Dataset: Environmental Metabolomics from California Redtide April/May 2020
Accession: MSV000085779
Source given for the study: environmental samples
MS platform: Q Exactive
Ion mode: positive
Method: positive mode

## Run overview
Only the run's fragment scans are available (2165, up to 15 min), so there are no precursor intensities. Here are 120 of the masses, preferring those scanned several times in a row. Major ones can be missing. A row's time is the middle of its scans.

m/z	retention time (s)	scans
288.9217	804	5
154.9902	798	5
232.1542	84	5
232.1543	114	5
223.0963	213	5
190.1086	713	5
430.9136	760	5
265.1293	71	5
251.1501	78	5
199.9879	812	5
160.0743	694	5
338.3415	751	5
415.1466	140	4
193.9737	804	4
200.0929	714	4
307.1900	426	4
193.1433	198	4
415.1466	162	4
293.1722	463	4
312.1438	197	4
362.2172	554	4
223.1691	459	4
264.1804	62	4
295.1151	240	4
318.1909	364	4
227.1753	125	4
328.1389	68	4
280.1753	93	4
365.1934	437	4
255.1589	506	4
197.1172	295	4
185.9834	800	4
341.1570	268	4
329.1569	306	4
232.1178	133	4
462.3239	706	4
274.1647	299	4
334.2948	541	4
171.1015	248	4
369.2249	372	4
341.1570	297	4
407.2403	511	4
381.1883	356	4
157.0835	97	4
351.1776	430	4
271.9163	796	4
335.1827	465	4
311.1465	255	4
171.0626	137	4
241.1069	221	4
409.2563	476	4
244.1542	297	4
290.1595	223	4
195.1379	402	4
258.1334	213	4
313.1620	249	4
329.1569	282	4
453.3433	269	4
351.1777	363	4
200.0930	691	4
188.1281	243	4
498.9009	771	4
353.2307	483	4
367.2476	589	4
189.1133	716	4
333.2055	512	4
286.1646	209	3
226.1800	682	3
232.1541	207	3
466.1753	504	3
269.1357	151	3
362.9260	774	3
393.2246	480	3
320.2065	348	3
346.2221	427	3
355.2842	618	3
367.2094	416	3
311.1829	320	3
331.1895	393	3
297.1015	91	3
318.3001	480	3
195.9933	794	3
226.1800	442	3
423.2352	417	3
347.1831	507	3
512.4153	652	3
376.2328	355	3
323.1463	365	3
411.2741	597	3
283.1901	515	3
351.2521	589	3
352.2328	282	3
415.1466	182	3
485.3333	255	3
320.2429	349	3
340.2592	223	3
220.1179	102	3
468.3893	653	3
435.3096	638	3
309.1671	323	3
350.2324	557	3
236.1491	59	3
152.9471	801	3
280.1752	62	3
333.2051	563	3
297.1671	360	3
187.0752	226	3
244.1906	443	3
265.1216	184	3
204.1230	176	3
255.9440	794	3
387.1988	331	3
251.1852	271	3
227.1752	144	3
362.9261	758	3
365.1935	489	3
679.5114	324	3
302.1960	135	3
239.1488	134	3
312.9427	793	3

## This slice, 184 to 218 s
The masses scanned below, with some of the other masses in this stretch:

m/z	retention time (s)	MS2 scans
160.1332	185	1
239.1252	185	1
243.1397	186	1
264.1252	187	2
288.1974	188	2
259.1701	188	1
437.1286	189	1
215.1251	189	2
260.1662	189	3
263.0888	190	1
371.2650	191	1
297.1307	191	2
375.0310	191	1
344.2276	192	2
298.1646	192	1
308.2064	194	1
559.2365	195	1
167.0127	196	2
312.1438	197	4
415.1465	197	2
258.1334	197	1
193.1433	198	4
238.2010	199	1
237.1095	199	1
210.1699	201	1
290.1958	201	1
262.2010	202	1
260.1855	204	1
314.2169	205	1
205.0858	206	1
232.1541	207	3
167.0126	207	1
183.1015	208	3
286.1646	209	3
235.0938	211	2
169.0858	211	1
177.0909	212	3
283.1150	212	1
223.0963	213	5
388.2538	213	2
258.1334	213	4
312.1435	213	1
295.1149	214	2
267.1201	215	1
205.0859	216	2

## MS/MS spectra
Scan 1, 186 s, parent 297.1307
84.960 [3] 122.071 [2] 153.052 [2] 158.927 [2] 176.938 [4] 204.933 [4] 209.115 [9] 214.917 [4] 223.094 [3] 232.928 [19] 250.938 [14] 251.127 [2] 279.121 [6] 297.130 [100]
Mass differences fit H2O to 279.121, CH2O2 to 251.127. Low-mass fragments fit 122.071 C6H8N3+.

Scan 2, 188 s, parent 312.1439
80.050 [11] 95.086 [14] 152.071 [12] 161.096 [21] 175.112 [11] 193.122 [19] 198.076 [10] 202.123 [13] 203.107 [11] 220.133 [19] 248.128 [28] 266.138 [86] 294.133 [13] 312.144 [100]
[M+H]+ of C15H21NO6; best candidate, uncertain: Domoic acid, CC(=CC=CC(C)C(=O)O)C1CNC(C(=O)O)C1CC(=O)O. Confidence 0.56. Class: Carboxylic acids and derivatives.
Assigned peaks: m/z 312.144 precursor; m/z 220.133 C13H18NO2+ loss of C2H4O4; m/z 203.107 C13H15O2+; m/z 202.123 C13H16NO+; m/z 198.076 C9H12NO4+; m/z 193.122 C12H17O2+; m/z 175.112 C12H15O+; m/z 161.096 C11H13O+; m/z 152.071 C8H10NO2+; m/z 95.086 C7H11+; m/z 80.050 C5H6N+
Candidates for C15H21NO6 [M+H]+, with the chance of each: 56% Domoic acid, CC(=CC=CC(C)C(=O)O)C1CNC(C(=O)O)C1CC(=O)O; 44% not listed

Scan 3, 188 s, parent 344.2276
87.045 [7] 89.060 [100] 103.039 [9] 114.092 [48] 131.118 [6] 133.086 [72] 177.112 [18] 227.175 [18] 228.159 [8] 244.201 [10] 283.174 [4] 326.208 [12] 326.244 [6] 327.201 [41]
The ion is C14H34NO8+. Confidence 1.00.
Assigned peaks: m/z 228.159 C12H22NO3+; m/z 177.112 C8H17O4+; m/z 133.086 C6H13O3+; m/z 103.039 C4H7O3+; m/z 89.060 C4H9O2+; m/z 87.045 C4H7O2+

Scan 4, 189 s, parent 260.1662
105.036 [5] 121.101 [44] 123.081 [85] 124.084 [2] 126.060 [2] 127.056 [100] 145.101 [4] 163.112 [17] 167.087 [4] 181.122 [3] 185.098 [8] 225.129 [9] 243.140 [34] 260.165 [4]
Ion formula probably C16H22NO2+. Confidence 0.65.
Assigned peaks: m/z 260.165 precursor; m/z 163.112 C11H15O+ loss of C5H7NO; m/z 145.101 C11H13+

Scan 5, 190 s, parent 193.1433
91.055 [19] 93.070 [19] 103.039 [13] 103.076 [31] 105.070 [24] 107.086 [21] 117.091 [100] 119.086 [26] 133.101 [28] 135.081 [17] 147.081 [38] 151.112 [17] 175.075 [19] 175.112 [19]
C9H21O4+; most likely C9H20O4 as [M+H]+. No structure assigned. Confidence 0.85.
Assigned peaks: m/z 117.091 C6H13O2+ loss of C3H8O2; m/z 107.086 C8H11+; m/z 105.070 C8H9+; m/z 103.076 C5H11O2+ loss of C4H10O2; m/z 103.039 C4H7O3+; m/z 93.070 C7H9+; m/z 91.055 C7H7+

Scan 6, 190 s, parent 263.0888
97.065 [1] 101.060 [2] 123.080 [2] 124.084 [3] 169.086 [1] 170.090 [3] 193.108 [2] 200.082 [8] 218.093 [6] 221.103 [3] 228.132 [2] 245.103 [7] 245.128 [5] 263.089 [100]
Ion formula probably C12H16NaO5+.

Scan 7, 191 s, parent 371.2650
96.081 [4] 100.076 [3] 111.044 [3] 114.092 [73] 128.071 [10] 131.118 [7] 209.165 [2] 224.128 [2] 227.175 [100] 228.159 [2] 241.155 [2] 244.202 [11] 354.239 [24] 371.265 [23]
C18H35N4O4+; most likely C18H34N4O4 as [M+H]+. No structure assigned. Confidence 0.97. Class: Fatty Acyls.
Assigned peaks: m/z 371.265 precursor; m/z 354.239 C18H32N3O4+ loss of NH3; m/z 244.202 C12H26N3O2+; m/z 227.175 C12H23N2O2+; m/z 131.118 C6H15N2O+; m/z 128.071 C6H10NO2+; m/z 114.092 C6H12NO+
Candidates for C18H34N4O4 [M+H]+, with the chance of each: 22% NC(=O)CCCCCNC(=O)CCCCCNC(=O)CCCCC(N)=O (in silico); 78% not listed

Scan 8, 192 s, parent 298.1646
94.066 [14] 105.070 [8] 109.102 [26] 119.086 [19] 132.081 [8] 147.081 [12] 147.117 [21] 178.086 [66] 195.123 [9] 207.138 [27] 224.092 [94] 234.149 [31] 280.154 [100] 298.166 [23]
C15H24NO5+; most likely C15H23NO5 as [M+H]+. No structure assigned. Confidence 0.95.
Assigned peaks: m/z 298.166 precursor; m/z 234.149 C14H20NO2+ loss of CH2O2 + H2O; m/z 224.092 C11H14NO4+ loss of C4H10O; m/z 207.138 C13H19O2+ loss of C2H5NO3; m/z 195.123 C8H19O5+; m/z 178.086 C10H12NO2+; m/z 147.117 C11H15+; m/z 147.081 C10H11O+; m/z 132.081 C9H10N+; m/z 119.086 C9H11+; m/z 109.102 C8H13+; m/z 105.070 C8H9+; m/z 94.066 C6H8N+

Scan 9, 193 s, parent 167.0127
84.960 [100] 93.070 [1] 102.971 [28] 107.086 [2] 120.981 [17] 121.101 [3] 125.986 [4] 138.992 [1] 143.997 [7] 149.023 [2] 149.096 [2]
Likely inorganic or metal-containing ion. Confidence 0.80.

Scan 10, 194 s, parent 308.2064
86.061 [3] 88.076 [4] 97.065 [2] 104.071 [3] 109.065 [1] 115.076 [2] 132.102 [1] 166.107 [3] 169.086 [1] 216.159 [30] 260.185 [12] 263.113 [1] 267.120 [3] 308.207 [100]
Ion formula probably C14H30NO6+. Confidence 0.62.
Assigned peaks: m/z 308.207 precursor; m/z 260.185 C13H26NO4+ loss of CH4O2; m/z 216.159 C11H22NO3+ loss of C3H8O3; m/z 169.086 C9H13O3+; m/z 166.107 C6H16NO4+; m/z 132.102 C6H14NO2+; m/z 115.076 C6H11O2+; m/z 109.065 C7H9O+; m/z 104.071 C4H10NO2+; m/z 97.065 C6H9O+; m/z 88.076 C4H10NO+; m/z 86.061 C4H8NO+

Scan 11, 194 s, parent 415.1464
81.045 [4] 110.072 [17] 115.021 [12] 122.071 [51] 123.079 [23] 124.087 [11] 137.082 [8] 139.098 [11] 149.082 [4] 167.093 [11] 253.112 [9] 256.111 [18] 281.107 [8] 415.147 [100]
Low-mass fragments fit 149.082 C7H9N4+, 139.098 C6H11N4+, 137.082 C6H9N4+, 124.087 C6H10N3+, 122.071 C6H8N3+, 110.072 C5H8N3+, 81.045 C4H5N2+.

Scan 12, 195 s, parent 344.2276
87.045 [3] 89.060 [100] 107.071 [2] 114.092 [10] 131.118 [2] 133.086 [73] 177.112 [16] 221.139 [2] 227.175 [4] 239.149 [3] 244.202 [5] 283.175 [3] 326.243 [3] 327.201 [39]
Likely heptaethylene glycol, OCCOCCOCCOCCOCCOCCOCCO (C14H30O8, [M+NH4]+). Confidence 0.86. Class: Organooxygen compounds.
Assigned peaks: m/z 177.112 C8H17O4+ (piece *CCOCCOCCOCCO); m/z 133.086 C6H13O3+ (piece *CCOCCOCCO); m/z 89.060 C4H9O2+ (piece *CCOCCO)
Candidates for C14H30O8 [M+NH4]+, with the chance of each: 86% heptaethylene glycol, OCCOCCOCCOCCOCCOCCOCCO; 14% not listed

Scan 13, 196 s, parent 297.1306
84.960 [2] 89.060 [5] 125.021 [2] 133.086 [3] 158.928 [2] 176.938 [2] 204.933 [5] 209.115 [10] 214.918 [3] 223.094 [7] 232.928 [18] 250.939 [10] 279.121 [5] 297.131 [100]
The ion is C13H22NaO6+. This scan alone may not settle the call.

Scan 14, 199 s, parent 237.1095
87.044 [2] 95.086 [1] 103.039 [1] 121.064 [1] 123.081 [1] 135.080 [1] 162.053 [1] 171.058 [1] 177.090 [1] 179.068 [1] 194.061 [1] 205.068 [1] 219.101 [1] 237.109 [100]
The ion is C11H18NaO4+. Confidence 0.90.
Assigned peaks: m/z 237.109 precursor; m/z 179.068 C8H12NaO3+ loss of C3H6O; m/z 177.090 C9H14NaO2+ loss of C2H4O2; m/z 135.080 C9H11O+; m/z 121.064 C8H9O+; m/z 103.039 C4H7O3+; m/z 95.086 C7H11+; m/z 87.044 C4H7O2+

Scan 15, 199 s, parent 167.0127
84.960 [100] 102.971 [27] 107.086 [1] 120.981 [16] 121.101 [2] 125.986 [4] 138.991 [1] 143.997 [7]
Likely inorganic or metal-containing ion. Confidence 0.80.

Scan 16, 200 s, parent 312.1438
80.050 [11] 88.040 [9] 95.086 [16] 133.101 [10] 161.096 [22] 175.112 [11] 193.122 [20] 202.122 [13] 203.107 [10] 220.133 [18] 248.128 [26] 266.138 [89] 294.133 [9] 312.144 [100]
[M+H]+ of C15H21NO6; best candidate, uncertain: Domoic acid, CC(=CC=CC(C)C(=O)O)C1CNC(C(=O)O)C1CC(=O)O. Confidence 0.56.
Assigned peaks: m/z 312.144 precursor; m/z 248.128 C14H18NO3+ loss of CH2O2 + H2O; m/z 220.133 C13H18NO2+ loss of C2H4O4; m/z 203.107 C13H15O2+; m/z 202.122 C13H16NO+; m/z 193.122 C12H17O2+; m/z 175.112 C12H15O+; m/z 161.096 C11H13O+; m/z 133.101 C10H13+; m/z 95.086 C7H11+; m/z 88.040 C3H6NO2+; m/z 80.050 C5H6N+
Candidates for C15H21NO6 [M+H]+, with the chance of each: 56% Domoic acid, CC(=CC=CC(C)C(=O)O)C1CNC(C(=O)O)C1CC(=O)O; 44% not listed

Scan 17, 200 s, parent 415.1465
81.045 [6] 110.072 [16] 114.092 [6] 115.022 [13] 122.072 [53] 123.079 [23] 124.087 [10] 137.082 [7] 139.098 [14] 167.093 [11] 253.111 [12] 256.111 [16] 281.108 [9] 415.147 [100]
Low-mass fragments fit 167.093 C7H11N4O+, 139.098 C6H11N4+, 137.082 C6H9N4+, 124.087 C6H10N3+, 122.072 C6H8N3+, 114.092 C6H12NO+, 110.072 C5H8N3+, 81.045 C4H5N2+. Formula candidates: C17H27N4O4S2+, score 0.15.

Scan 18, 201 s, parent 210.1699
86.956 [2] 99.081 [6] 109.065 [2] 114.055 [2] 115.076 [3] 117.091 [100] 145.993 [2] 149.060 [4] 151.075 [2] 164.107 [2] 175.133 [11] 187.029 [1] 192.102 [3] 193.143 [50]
Comes out with scan 5, and together they fit one molecule, C9H20O4, as [M+H]+ there and [M+NH4]+ here. That would make the ion C9H24NO4+.
Assigned peaks: m/z 193.143 C9H21O4+ loss of NH3; m/z 175.133 C9H19O3+ loss of H2O + NH3; m/z 117.091 C6H13O2+; m/z 99.081 C6H11O+
Candidates for C9H20O4 [M+NH4]+, with the chance of each: 12% 1-[2-(2-hydroxypropoxy)propoxy]propan-2-ol, CC(O)COCC(C)OCC(C)O; 8% 3-[3-(3-hydroxypropoxy)propoxy]propan-1-ol, OCCCOCCCOCCCO; 80% not listed

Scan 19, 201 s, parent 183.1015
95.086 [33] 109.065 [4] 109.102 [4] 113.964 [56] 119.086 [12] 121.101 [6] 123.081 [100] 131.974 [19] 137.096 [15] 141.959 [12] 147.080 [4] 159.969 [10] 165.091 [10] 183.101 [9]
C10H15O3+; most likely C10H14O3 as [M+H]+. No structure assigned. Confidence 0.79.
Assigned peaks: m/z 183.101 precursor; m/z 165.091 C10H13O2+ loss of H2O; m/z 147.080 C10H11O+ loss of 2 H2O; m/z 119.086 C9H11+ loss of CH2O2 + H2O; m/z 95.086 C7H11+ loss of C3H4O3

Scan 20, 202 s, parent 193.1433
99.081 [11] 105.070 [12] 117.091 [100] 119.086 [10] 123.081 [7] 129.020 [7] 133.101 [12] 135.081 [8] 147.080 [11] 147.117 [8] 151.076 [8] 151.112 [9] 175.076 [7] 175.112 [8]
C9H21O4+; most likely C9H20O4 as [M+H]+. No structure assigned. Confidence 0.87.
Assigned peaks: m/z 117.091 C6H13O2+ loss of C3H8O2; m/z 105.070 C8H9+; m/z 99.081 C6H11O+

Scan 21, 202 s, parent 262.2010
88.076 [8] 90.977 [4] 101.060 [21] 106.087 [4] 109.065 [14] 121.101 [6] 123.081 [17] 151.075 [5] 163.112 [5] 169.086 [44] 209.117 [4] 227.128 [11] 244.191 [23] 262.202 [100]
Mass differences fit H2O to 244.191. Formula candidates: C13H28NO4+, score 0.92. The first would be C13H27NO4 as [M+H]+. Assuming C13H28NO4+: assigned ions: 244.191 C13H26NO3+, 163.112 C11H15O+, 109.065 C7H9O+, 106.087 C4H12NO2+, 101.060 C5H9O2+, 88.076 C4H10NO+.

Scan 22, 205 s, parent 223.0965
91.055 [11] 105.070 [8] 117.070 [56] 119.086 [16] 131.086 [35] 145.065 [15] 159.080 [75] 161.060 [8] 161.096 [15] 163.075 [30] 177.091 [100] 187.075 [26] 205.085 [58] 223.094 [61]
Mass differences fit 2 H2O to 187.075, CH2O2 to 177.091, C2H4O2 to 163.075, CH2O2 + H2O to 159.080. Low-mass fragments fit 159.080 C11H11O+, 145.065 C10H9O+, 131.086 C10H11+, 119.086 C9H11+, 117.070 C9H9+, 105.070 C8H9+, 91.055 C7H7+.

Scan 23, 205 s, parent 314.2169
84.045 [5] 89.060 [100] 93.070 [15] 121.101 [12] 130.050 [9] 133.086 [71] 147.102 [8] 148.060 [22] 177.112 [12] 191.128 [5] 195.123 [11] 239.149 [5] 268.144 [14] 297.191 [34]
The ion is C13H32NO7+. Confidence 1.00. Class: Organooxygen compounds.
Assigned peaks: m/z 239.149 C10H23O6+ loss of C3H9NO; m/z 195.123 C8H19O5+; m/z 147.102 C7H15O3+; m/z 133.086 C6H13O3+; m/z 93.070 C7H9+; m/z 89.060 C4H9O2+

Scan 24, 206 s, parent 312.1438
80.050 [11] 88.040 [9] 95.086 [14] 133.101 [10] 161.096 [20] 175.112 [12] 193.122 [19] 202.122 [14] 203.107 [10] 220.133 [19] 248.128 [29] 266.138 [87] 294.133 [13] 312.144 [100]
[M+H]+ of C15H21NO6; best candidate, uncertain: Domoic acid, CC(=CC=CC(C)C(=O)O)C1CNC(C(=O)O)C1CC(=O)O. Confidence 0.56. Class: Carboxylic acids and derivatives.
Assigned peaks: m/z 312.144 precursor; m/z 248.128 C14H18NO3+ loss of CH2O2 + H2O; m/z 220.133 C13H18NO2+ loss of C2H4O4; m/z 203.107 C13H15O2+; m/z 202.122 C13H16NO+; m/z 193.122 C12H17O2+; m/z 175.112 C12H15O+; m/z 161.096 C11H13O+; m/z 133.101 C10H13+; m/z 95.086 C7H11+; m/z 88.040 C3H6NO2+; m/z 80.050 C5H6N+
Candidates for C15H21NO6 [M+H]+, with the chance of each: 56% Domoic acid, CC(=CC=CC(C)C(=O)O)C1CNC(C(=O)O)C1CC(=O)O; 44% not listed

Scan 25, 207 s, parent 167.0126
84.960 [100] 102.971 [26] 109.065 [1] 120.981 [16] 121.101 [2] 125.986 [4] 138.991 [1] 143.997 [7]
Likely inorganic or metal-containing ion. Confidence 0.80.

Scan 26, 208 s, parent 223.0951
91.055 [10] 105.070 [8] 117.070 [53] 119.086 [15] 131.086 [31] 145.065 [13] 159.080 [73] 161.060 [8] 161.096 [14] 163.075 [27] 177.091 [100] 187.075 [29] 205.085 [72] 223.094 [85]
Mass differences fit H2O to 205.085, 2 H2O to 187.075, CH2O2 to 177.091, CH2O2 + H2O to 159.080. Low-mass fragments fit 145.065 C10H9O+, 131.086 C10H11+, 119.086 C9H11+, 117.070 C9H9+, 105.070 C8H9+, 91.055 C7H7+.

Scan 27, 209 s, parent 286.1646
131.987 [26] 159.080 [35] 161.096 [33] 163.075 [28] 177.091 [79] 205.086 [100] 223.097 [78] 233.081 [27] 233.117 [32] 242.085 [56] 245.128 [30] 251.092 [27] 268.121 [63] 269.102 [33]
Formula candidates: C14H24NO5+, score 0.29.

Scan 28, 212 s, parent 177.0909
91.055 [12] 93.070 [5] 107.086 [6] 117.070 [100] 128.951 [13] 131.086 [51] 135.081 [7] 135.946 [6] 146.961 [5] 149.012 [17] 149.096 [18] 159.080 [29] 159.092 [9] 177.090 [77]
The ion is C11H13O2+. Confidence 1.00.
Assigned peaks: m/z 177.090 precursor; m/z 149.096 C10H13O+ loss of CO; m/z 135.081 C9H11O+ loss of C2H2O; m/z 131.086 C10H11+ loss of CH2O2; m/z 117.070 C9H9+ loss of C2H4O2; m/z 107.086 C8H11+ loss of C3H2O2; m/z 93.070 C7H9+ loss of C4H4O2; m/z 91.055 C7H7+ loss of C4H6O2

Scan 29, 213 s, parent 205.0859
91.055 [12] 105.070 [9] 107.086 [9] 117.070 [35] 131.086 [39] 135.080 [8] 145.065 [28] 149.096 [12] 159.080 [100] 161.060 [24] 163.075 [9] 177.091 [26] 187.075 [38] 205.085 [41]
The ion is C12H13O3+. Confidence 1.00.
Assigned peaks: m/z 205.085 precursor; m/z 187.075 C12H11O2+ loss of H2O; m/z 177.091 C11H13O2+ loss of CO; m/z 163.075 C10H11O2+ loss of C2H2O; m/z 161.060 C10H9O2+ loss of C2H4O; m/z 159.080 C11H11O+ loss of CH2O2; m/z 149.096 C10H13O+ loss of C2O2; m/z 145.065 C10H9O+ loss of C2H4O2; m/z 135.080 C9H11O+ loss of C3H2O2; m/z 131.086 C10H11+ loss of C2H2O3; m/z 117.070 C9H9+ loss of C3H4O3; m/z 107.086 C8H11+ loss of C4H2O3; m/z 105.070 C8H9+; m/z 91.055 C7H7+

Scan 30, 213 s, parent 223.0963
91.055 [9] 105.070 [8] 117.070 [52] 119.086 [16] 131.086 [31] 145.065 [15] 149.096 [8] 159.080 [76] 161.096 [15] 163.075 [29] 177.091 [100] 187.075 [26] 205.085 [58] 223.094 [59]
Mass differences fit 2 H2O to 187.075, CH2O2 to 177.091, C2H4O2 to 163.075, CH2O2 + H2O to 159.080. Low-mass fragments fit 159.080 C11H11O+, 149.096 C10H13O+, 145.065 C10H9O+, 131.086 C10H11+, 119.086 C9H11+, 117.070 C9H9+, 105.070 C8H9+, 91.055 C7H7+.

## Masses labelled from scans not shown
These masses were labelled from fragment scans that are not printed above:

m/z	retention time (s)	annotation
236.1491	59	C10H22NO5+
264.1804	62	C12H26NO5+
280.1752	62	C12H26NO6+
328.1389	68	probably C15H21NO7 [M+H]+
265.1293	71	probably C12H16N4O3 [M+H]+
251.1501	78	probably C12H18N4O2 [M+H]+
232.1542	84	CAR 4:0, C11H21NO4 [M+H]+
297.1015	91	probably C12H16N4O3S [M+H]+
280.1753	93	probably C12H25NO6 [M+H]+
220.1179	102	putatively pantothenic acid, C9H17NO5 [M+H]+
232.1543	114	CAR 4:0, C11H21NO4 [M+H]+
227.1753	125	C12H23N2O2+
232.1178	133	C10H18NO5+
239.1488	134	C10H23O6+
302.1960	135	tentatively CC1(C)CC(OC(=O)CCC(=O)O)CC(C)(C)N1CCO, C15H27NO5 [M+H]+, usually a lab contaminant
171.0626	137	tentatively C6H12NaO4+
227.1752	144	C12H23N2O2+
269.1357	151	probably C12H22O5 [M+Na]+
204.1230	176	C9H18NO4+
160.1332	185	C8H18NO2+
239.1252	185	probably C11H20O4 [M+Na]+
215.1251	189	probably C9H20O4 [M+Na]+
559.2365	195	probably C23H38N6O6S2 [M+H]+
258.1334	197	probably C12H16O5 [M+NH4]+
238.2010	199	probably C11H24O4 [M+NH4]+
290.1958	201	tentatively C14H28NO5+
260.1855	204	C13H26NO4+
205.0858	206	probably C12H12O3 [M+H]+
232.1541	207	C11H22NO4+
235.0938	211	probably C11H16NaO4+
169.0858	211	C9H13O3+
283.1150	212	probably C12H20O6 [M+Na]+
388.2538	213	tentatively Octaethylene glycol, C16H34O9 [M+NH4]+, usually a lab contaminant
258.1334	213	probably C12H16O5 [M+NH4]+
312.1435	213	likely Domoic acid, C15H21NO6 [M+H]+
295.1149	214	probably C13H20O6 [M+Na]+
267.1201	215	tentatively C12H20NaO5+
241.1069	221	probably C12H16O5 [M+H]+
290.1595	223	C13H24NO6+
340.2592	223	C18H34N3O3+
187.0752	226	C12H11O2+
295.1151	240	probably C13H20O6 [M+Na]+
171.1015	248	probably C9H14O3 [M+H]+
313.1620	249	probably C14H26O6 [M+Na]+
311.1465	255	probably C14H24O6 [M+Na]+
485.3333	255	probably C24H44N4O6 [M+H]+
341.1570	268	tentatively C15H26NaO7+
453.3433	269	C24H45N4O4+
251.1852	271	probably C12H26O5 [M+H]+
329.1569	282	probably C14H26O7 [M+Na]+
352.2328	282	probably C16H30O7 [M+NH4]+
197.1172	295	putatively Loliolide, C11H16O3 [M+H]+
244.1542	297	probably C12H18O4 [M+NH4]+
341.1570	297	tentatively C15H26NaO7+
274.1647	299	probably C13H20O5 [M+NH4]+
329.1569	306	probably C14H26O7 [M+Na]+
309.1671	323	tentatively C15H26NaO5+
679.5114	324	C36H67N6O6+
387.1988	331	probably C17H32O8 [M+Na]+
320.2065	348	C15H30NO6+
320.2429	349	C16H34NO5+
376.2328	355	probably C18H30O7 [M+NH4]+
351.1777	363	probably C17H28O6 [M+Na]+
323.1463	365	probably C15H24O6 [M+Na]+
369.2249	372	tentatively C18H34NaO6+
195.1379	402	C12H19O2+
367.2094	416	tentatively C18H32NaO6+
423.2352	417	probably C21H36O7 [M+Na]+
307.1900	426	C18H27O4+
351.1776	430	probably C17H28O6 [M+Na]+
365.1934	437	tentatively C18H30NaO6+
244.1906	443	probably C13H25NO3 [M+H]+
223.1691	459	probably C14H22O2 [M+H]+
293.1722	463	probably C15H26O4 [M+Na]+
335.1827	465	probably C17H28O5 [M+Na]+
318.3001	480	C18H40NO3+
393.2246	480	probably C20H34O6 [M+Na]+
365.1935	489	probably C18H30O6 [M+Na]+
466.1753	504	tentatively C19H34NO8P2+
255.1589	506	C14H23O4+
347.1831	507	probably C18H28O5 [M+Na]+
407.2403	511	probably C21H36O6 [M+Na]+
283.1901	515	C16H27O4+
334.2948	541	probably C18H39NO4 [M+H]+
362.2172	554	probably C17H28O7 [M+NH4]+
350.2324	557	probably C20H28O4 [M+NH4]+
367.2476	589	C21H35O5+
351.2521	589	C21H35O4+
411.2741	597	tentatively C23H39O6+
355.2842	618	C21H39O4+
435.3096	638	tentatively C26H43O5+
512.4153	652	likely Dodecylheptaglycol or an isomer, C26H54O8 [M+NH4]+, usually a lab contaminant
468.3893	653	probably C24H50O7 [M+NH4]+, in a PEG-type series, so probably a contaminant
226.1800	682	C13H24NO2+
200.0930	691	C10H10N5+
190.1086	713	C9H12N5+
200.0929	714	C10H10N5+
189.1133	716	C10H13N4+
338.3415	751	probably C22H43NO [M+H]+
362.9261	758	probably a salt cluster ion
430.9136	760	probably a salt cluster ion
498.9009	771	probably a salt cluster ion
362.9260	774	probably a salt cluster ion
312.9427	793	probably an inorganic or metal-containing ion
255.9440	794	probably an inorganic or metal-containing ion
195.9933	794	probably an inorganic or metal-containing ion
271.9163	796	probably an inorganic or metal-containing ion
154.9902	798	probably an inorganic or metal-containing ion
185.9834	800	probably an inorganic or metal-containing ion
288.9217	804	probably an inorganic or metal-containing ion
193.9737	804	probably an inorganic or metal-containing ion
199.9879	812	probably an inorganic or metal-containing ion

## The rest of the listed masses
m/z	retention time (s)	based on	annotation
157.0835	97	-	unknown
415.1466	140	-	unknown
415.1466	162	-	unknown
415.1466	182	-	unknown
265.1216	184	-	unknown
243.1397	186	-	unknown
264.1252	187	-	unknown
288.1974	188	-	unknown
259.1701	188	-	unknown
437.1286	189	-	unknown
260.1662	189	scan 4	tentatively C16H22NO2+
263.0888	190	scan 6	tentatively C12H16NaO5+
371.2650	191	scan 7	probably C18H34N4O4 [M+H]+
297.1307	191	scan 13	probably C13H22NaO6+
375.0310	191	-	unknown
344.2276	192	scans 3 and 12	likely heptaethylene glycol, C14H30O8 [M+NH4]+, usually a lab contaminant
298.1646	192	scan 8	probably C15H23NO5 [M+H]+
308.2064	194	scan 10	tentatively C14H30NO6+
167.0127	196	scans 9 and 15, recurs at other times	probably an inorganic or metal-containing ion (perhaps background, or a peak's tail)
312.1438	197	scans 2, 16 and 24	tentatively Domoic acid, C15H21NO6 [M+H]+
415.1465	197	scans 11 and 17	unknown
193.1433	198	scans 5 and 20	probably C9H20O4 [M+H]+
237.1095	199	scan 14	C11H18NaO4+
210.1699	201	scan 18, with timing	probably [M+NH4]+ of the molecule that gives 193.1433 (C9H20O4)
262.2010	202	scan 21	unknown
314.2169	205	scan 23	C13H32NO7+
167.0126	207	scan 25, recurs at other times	probably an inorganic or metal-containing ion (perhaps background, or a peak's tail)
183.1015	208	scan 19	probably C10H14O3 [M+H]+
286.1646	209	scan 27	unknown
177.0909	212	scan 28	C11H13O2+
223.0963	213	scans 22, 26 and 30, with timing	probably [M+H-H2O]+ of the molecule that gives 258.1334 (C12H16O5)
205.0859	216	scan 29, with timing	probably [M+H-2H2O]+ of the molecule that gives 258.1334 (C12H16O5)
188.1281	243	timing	probably [M+NH4]+ of the molecule that gives 171.1015 (C9H14O3)
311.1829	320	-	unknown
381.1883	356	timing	probably [M+Na]+ of the molecule that gives 376.2328 (C18H30O7)
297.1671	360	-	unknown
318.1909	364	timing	probably [M+NH4]+ of the molecule that gives 323.1463 (C15H24O6)
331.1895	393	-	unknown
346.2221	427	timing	probably [M+NH4]+ of the molecule that gives 351.1776 (C17H28O6)
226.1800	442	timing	probably [M+H-H2O]+ of the molecule that gives 244.1906 (C13H25NO3)
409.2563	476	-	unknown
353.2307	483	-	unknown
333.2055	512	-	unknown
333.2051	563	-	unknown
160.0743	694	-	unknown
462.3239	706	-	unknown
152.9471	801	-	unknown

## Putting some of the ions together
- At 198 s, 2 masses probably come from one molecule, C9H20O4: 193.1433 [M+H]+ and 210.1699 [M+NH4]+.
- At 213 s, 3 masses probably come from one molecule, C12H16O5: 258.1334 [M+NH4]+, 223.0963 [M+H-H2O]+ and 205.0859 [M+H-2H2O]+.
- At 248 s, 2 masses probably come from one molecule, C9H14O3: 171.1015 [M+H]+ and 188.1281 [M+NH4]+.
- At 355 s, 2 masses probably come from one molecule, C18H30O7: 376.2328 [M+NH4]+ and 381.1883 [M+Na]+.
- At 365 s, 2 masses probably come from one molecule, C15H24O6: 323.1463 [M+Na]+ and 318.1909 [M+NH4]+.
- At 430 s, 2 masses probably come from one molecule, C17H28O6: 351.1776 [M+Na]+ and 346.2221 [M+NH4]+.
- At 443 s, 2 masses probably come from one molecule, C13H25NO3: 244.1906 [M+H]+ and 226.1800 [M+H-H2O]+.